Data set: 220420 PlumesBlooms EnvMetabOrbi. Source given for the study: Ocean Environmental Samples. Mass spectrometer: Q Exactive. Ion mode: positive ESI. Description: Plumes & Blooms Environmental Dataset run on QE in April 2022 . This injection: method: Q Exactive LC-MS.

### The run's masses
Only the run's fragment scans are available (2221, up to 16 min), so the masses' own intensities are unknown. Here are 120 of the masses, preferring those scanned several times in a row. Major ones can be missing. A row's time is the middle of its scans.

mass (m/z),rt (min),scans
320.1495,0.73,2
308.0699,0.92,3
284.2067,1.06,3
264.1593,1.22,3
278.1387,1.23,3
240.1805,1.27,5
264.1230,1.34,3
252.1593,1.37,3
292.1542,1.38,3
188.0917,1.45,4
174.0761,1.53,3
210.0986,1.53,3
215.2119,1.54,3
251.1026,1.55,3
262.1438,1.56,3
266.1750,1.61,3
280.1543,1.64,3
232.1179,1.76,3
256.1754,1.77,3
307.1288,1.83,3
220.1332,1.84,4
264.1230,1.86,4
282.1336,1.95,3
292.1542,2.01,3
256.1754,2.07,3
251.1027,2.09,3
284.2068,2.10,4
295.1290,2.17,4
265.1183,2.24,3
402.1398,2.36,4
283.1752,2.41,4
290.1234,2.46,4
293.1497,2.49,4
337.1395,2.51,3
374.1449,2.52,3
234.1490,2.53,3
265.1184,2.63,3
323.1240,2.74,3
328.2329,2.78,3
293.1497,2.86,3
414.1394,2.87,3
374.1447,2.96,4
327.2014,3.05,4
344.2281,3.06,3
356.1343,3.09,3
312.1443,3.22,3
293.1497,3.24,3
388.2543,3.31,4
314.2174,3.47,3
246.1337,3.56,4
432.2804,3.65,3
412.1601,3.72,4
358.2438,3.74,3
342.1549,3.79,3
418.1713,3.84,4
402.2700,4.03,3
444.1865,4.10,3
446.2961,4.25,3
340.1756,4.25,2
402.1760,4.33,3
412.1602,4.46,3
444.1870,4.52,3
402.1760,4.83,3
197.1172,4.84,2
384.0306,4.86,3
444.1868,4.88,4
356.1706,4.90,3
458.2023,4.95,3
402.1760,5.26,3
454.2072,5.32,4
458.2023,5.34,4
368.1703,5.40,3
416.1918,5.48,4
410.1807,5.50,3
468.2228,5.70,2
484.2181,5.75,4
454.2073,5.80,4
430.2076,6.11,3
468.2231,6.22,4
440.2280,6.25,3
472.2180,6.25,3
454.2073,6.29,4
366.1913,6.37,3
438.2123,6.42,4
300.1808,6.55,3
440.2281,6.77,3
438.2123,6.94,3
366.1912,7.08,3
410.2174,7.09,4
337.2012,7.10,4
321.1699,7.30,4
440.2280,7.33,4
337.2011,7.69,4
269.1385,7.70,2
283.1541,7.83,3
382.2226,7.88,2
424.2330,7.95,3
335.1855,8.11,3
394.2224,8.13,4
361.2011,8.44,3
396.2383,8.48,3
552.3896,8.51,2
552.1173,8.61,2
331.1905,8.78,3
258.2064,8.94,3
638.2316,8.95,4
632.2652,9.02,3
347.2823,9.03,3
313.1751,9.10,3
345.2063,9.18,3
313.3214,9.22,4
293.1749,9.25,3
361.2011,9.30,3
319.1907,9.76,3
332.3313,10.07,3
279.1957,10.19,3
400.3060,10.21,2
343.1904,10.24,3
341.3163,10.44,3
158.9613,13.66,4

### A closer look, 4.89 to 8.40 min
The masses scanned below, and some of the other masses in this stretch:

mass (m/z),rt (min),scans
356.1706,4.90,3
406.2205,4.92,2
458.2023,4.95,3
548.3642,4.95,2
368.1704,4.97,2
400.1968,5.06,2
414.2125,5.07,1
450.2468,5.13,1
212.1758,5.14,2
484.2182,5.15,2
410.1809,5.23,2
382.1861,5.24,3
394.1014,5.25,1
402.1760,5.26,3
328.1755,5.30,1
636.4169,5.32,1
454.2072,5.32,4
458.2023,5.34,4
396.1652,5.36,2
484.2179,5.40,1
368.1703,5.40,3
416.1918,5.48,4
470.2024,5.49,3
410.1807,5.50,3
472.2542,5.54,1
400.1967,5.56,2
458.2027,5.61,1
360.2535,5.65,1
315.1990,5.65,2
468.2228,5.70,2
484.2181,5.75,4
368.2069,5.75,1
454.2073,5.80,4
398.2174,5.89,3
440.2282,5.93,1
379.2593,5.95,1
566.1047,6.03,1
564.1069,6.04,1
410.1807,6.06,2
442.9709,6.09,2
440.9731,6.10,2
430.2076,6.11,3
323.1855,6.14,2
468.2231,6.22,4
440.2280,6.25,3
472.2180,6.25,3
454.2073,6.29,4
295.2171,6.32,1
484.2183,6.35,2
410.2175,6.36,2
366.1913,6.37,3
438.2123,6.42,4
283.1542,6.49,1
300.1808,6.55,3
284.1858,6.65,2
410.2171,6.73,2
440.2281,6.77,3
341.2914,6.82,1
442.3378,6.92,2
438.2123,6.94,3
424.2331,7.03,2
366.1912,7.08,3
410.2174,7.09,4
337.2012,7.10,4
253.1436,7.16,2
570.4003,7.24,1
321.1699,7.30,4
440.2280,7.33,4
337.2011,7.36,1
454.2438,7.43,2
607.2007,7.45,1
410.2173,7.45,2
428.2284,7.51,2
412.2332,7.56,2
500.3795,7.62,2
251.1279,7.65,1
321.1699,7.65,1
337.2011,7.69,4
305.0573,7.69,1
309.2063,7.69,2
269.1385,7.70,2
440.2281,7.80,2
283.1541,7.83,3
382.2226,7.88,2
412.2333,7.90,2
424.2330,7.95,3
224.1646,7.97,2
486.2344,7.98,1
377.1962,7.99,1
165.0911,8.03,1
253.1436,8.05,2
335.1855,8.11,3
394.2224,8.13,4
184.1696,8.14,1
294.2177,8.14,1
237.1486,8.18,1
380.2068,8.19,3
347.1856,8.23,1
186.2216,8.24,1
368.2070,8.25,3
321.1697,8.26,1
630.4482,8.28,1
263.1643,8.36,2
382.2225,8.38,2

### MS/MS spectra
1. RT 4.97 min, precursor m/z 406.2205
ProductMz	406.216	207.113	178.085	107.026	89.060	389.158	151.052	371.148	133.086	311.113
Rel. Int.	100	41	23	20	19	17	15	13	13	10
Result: Small ions: 133.086 C6H13O3+, 89.060 C4H9O2+.

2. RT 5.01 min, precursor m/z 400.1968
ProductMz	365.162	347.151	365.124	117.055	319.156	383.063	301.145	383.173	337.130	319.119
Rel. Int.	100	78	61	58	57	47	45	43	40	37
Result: The ion is C19H30NO8+. A better scan would help confirm this.

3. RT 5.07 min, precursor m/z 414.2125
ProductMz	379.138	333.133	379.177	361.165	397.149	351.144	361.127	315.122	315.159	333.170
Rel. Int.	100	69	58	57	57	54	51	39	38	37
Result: Neutral losses: H2O + NH3 to 379.177. Assigned product ions: 379.177 C20H27O7+, 361.165 C20H25O6+, 351.144 C18H23O7+, 333.133 C18H21O6+. Likely formula C20H28O8 ([M+NH4]+, ion C20H32NO8+).

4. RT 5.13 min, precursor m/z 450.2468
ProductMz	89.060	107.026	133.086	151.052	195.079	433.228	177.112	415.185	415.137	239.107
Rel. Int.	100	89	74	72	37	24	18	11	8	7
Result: Fragments: 133.086 C6H13O3+, 107.026 C4H8ClO+, 89.060 C4H9O2+. [M+NH4]+ of C18H37ClO9, probably OCCOCCOCCOCCOCCOCCOCCOCCOCCCl.
Structure candidates for C18H37ClO9 [M+NH4]+, most likely first: OCCOCCOCCOCCOCCOCCOCCOCCOCCCl, p=0.75; something else, p=0.25

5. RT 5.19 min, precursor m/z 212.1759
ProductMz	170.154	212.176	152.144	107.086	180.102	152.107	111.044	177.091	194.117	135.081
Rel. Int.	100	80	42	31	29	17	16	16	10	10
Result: Best ion formula, uncertain: C11H22N3O+.

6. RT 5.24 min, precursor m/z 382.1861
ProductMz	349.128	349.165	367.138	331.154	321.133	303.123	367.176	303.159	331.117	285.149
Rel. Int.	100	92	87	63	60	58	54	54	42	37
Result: Best ion formula, uncertain: C19H28NO7+.

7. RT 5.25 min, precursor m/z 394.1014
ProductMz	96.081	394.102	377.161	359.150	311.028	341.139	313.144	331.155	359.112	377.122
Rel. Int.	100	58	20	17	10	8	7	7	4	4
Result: Small ions: 96.081 C6H10N+.

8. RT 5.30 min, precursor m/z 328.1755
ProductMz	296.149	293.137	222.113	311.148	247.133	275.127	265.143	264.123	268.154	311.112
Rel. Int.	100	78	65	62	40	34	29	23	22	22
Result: Neutral losses: CH4O to 296.149, C2H4O2 to 268.154. Likely formula C16H25NO6 ([M+H]+, ion C16H26NO6+).

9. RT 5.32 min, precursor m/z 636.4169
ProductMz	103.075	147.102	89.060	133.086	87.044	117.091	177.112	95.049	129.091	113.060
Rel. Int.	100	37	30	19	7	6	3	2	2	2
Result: Likely formula C28H58O14 ([M+NH4]+, ion C28H62NO14+).
Structure candidates for C28H58O14 [M+NH4]+, most likely first: COCCOCCOCCOCCOCCOCCOCCOCCOCCOCCOCCOCCOCCOC, p=0.49; something else, p=0.51

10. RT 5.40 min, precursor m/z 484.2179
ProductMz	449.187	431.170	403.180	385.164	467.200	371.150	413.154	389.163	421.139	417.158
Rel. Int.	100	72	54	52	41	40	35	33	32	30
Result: Fragments: 431.170 C23H27O8+, 385.164 C22H25O6+, 371.150 C21H23O6+. Likely formula C23H30O10 ([M+NH4]+, ion C23H34NO10+).

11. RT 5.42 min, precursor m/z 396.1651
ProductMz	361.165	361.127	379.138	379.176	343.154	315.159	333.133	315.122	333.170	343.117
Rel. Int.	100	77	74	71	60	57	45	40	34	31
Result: Neutral losses: NH3 to 379.138, H2O + NH3 to 361.127. Fragments: 379.138 C19H23O8+, 343.117 C19H19O6+, 333.133 C18H21O6+, 315.122 C18H19O5+. Likely formula C19H22O8 ([M+NH4]+, ion C19H26NO8+).

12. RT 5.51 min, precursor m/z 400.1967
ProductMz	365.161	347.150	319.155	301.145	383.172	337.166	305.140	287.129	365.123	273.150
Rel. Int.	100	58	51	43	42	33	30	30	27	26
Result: Likely formula C19H26O8 ([M+NH4]+, ion C19H30NO8+).

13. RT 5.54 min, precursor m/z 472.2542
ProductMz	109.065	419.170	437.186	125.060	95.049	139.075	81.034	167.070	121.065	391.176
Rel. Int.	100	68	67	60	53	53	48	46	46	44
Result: Best ion formula, uncertain: C23H38NO9+.

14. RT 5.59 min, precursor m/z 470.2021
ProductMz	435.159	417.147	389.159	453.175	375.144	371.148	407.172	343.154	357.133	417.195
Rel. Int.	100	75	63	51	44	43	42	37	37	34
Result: Neutral losses: NH3 to 453.175. Likely formula C22H28O10 ([M+NH4]+, ion C22H32NO10+).

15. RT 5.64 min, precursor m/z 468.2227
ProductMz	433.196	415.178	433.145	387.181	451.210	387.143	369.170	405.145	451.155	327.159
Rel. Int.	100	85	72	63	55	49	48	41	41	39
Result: Assigned ions: 387.181 C22H27O6+, 369.170 C22H25O5+, 327.159 C20H23O4+. Likely formula C23H30O9 ([M+NH4]+, ion C23H34NO9+).

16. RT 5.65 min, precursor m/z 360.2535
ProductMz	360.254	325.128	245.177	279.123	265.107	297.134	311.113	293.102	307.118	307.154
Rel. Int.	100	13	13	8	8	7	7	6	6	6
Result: Best ion formula, uncertain: C22H34NO3+.

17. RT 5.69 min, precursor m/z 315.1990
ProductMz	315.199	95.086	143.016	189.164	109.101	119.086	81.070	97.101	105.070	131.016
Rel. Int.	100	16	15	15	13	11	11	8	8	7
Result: Small ions: 109.101 C8H13+, 105.070 C8H9+, 97.101 C7H13+, 95.086 C7H11+, 81.070 C6H9+. Candidate ion formulas, none certain: C17H31O3S+ 0.57.

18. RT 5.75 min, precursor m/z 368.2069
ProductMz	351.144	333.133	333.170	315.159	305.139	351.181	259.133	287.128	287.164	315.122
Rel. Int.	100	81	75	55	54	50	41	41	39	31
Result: Neutral losses: NH3 to 351.181, H2O + NH3 to 333.170. Likely formula C19H26O6 ([M+NH4]+, ion C19H30NO6+).

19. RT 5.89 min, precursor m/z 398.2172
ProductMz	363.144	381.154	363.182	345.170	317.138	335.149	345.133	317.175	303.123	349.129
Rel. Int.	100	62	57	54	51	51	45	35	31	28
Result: Fragments: 363.182 C20H27O6+, 345.170 C20H25O5+. Likely formula C20H28O7 ([M+NH4]+, ion C20H32NO7+).

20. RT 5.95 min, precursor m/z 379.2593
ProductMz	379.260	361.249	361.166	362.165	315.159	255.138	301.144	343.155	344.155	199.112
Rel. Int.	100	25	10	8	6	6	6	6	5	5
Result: Neutral losses: H2O to 361.249.

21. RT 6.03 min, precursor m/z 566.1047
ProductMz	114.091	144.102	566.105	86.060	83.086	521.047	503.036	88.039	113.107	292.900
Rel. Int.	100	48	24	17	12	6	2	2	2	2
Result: Small ions: 144.102 C7H14NO2+, 114.091 C6H12NO+, 86.060 C4H8NO+, 83.086 C6H11+.

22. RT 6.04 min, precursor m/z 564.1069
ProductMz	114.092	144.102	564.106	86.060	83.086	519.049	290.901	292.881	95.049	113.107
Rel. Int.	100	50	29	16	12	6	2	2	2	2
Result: Small ions: 144.102 C7H14NO2+, 114.092 C6H12NO+, 86.060 C4H8NO+, 83.086 C6H11+.

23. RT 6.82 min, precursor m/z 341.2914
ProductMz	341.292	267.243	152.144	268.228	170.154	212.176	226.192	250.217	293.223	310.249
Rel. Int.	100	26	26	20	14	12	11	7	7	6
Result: The ion is C18H37N4O2+.

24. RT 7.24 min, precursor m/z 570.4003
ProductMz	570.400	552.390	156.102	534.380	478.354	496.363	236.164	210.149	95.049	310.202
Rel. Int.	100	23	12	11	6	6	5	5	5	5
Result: Likely formula C31H55NO8 ([M+H]+, ion C31H56NO8+).

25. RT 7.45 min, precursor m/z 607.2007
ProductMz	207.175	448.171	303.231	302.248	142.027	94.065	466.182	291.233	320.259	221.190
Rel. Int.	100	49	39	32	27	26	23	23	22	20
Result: Neutral losses: C2H8NO4P to 466.182. Small ions: 94.065 C6H8N+.

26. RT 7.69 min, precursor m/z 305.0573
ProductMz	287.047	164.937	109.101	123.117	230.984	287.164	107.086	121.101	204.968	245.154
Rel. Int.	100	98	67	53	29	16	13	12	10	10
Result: Neutral losses: H2O to 287.047. Small ions: 107.086 C8H11+.

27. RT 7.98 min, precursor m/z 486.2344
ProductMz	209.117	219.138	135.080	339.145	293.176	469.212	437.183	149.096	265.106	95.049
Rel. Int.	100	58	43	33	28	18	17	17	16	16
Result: Small ions: 149.096 C10H13O+, 135.080 C9H11O+, 95.049 C6H7O+.

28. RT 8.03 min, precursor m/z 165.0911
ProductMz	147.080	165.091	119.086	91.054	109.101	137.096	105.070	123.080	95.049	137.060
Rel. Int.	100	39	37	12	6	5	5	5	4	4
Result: Assigned product ions: 147.080 C10H11O+, 119.086 C9H11+. The ion is C10H13O2+.

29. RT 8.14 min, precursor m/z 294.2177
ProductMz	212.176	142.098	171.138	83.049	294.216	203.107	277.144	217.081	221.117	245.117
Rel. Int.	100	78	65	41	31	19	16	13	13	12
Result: The ion is C16H28N3O2+.

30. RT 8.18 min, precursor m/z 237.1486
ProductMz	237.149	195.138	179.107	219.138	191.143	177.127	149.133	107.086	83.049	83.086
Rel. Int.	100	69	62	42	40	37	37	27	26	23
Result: Likely formula C14H20O3 ([M+H]+, ion C14H21O3+).

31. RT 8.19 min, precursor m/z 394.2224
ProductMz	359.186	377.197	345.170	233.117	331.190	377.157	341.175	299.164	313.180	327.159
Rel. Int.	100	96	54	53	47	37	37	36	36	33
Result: Likely formula C21H28O6 ([M+NH4]+, ion C21H32NO6+).

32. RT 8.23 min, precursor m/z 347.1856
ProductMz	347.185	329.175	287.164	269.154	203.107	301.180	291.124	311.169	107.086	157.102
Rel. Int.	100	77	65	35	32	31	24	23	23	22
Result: The ion is C20H27O5+.

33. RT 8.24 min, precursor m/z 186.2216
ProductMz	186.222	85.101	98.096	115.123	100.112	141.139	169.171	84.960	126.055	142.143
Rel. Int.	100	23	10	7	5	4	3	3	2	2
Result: Assigned ions: 100.112 C6H14N+, 85.101 C6H13+. The ion is C12H28N+.

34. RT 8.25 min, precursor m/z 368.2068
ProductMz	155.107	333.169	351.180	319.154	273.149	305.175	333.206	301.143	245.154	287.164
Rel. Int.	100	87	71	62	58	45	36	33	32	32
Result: Likely formula C19H26O6 ([M+NH4]+, ion C19H30NO6+).

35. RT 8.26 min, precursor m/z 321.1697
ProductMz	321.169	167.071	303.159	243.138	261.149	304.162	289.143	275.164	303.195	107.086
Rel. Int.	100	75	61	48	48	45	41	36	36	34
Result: Fragments: 303.159 C18H23O4+, 289.143 C17H21O4+, 275.164 C17H23O3+, 261.149 C16H21O3+, 243.138 C16H19O2+, 167.071 C9H11O3+. Likely formula C18H24O5 ([M+H]+, ion C18H25O5+).

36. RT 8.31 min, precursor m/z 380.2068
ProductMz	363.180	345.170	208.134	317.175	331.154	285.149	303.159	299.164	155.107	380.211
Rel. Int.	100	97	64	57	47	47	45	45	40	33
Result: The ion is C20H30NO6+.

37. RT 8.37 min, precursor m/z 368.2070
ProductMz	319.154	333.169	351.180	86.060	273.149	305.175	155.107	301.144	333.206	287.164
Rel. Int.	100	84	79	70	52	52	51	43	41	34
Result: Assigned product ions: 351.180 C19H27O6+, 333.169 C19H25O5+, 319.154 C18H23O5+. The ion is C19H30NO6+.

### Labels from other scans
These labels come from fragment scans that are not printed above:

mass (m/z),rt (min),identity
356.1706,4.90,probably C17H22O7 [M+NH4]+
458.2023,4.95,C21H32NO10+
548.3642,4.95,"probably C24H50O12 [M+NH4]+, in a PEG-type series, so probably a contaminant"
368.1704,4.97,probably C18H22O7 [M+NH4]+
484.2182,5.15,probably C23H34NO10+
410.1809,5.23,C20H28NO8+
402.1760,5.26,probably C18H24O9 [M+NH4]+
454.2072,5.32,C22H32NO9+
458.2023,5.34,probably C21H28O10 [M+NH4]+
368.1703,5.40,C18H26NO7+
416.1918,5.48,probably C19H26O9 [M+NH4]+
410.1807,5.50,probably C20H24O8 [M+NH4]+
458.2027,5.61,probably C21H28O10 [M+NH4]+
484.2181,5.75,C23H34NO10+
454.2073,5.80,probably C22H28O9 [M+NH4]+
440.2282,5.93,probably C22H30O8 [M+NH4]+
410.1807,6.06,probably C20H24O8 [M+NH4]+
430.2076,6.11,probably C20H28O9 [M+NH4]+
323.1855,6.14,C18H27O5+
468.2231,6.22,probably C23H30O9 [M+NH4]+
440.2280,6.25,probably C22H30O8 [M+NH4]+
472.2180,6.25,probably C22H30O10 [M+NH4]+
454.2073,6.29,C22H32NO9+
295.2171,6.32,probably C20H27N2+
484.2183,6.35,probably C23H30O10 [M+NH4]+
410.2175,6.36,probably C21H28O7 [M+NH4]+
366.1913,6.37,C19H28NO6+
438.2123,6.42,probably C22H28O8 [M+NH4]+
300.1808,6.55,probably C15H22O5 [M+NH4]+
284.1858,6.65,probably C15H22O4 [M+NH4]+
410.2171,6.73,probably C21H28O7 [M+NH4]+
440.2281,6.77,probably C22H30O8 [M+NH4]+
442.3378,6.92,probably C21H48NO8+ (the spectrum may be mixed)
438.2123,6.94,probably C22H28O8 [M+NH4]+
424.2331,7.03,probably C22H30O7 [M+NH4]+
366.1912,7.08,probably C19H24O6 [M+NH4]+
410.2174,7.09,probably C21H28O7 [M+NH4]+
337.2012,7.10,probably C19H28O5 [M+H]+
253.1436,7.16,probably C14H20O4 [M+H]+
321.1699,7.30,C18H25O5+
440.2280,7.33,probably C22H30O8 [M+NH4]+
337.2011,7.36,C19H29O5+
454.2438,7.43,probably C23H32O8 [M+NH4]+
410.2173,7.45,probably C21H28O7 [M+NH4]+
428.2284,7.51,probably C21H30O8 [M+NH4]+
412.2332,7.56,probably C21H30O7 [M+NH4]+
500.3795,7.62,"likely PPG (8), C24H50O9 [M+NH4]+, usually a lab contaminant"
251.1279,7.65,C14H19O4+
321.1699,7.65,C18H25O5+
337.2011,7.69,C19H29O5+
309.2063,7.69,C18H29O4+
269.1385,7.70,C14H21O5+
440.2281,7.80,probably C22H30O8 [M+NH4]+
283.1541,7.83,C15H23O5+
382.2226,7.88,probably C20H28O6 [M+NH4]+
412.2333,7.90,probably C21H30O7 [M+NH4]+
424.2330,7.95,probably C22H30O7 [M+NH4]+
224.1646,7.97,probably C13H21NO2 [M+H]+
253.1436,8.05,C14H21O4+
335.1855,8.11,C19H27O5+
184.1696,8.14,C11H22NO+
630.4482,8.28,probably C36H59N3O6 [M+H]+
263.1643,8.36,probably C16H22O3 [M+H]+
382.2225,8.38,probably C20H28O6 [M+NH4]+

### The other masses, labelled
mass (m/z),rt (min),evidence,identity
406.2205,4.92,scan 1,not assigned
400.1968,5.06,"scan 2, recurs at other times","probably C19H30NO8+ (perhaps background, or a peak's tail)"
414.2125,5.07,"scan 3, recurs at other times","probably C20H28O8 [M+NH4]+ (perhaps background, or a peak's tail)"
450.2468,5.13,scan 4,"likely OCCOCCOCCOCCOCCOCCOCCOCCOCCCl, C18H37ClO9 [M+NH4]+, usually a lab contaminant"
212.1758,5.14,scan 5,tentatively C11H22N3O+
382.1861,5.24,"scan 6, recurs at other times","tentatively C19H28NO7+ (perhaps background, or a peak's tail)"
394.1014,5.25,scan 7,not assigned
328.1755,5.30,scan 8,probably C16H25NO6 [M+H]+
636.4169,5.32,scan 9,probably C28H58O14 [M+NH4]+
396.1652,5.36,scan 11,probably C19H22O8 [M+NH4]+
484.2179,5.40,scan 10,probably C23H30O10 [M+NH4]+
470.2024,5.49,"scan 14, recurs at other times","probably C22H28O10 [M+NH4]+ (perhaps background, or a peak's tail)"
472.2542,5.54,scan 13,tentatively C23H38NO9+
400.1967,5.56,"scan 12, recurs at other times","probably C19H26O8 [M+NH4]+ (perhaps background, or a peak's tail)"
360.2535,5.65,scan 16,tentatively C22H34NO3+
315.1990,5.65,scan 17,not assigned
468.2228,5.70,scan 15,probably C23H30O9 [M+NH4]+
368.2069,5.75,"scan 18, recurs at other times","probably C19H26O6 [M+NH4]+ (perhaps background, or a peak's tail)"
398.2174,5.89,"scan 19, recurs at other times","probably C20H28O7 [M+NH4]+ (perhaps background, or a peak's tail)"
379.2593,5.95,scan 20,not assigned
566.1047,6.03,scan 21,not assigned
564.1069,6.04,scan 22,not assigned
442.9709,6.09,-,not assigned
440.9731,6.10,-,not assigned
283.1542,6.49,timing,probably [M+H]+ of the molecule that gives 300.1808 (C15H22O5)
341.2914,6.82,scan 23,C18H37N4O2+
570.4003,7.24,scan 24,probably C31H55NO8 [M+H]+
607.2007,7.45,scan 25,not assigned
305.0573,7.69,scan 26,not assigned
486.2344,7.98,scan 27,not assigned
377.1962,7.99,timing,probably [M+H-H2O]+ of the molecule that gives 412.2333 (C21H30O7)
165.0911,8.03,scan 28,C10H13O2+
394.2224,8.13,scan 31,probably C21H28O6 [M+NH4]+
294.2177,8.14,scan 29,C16H28N3O2+
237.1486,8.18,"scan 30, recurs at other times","probably C14H20O3 [M+H]+ (perhaps background, or a peak's tail)"
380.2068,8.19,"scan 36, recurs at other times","C20H30NO6+ (perhaps background, or a peak's tail)"
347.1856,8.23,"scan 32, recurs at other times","C20H27O5+ (perhaps background, or a peak's tail)"
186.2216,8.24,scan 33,C12H28N+
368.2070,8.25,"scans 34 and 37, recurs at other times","probably C19H26O6 [M+NH4]+ (perhaps background, or a peak's tail)"
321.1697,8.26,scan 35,probably C18H24O5 [M+H]+

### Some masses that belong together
- At 6.55 min, 2 masses probably come from one molecule, C15H22O5: 300.1808 [M+NH4]+ and 283.1542 [M+H]+.
- At 7.90 min, 2 masses probably come from one molecule, C21H30O7: 412.2333 [M+NH4]+ and 377.1962 [M+H-H2O]+.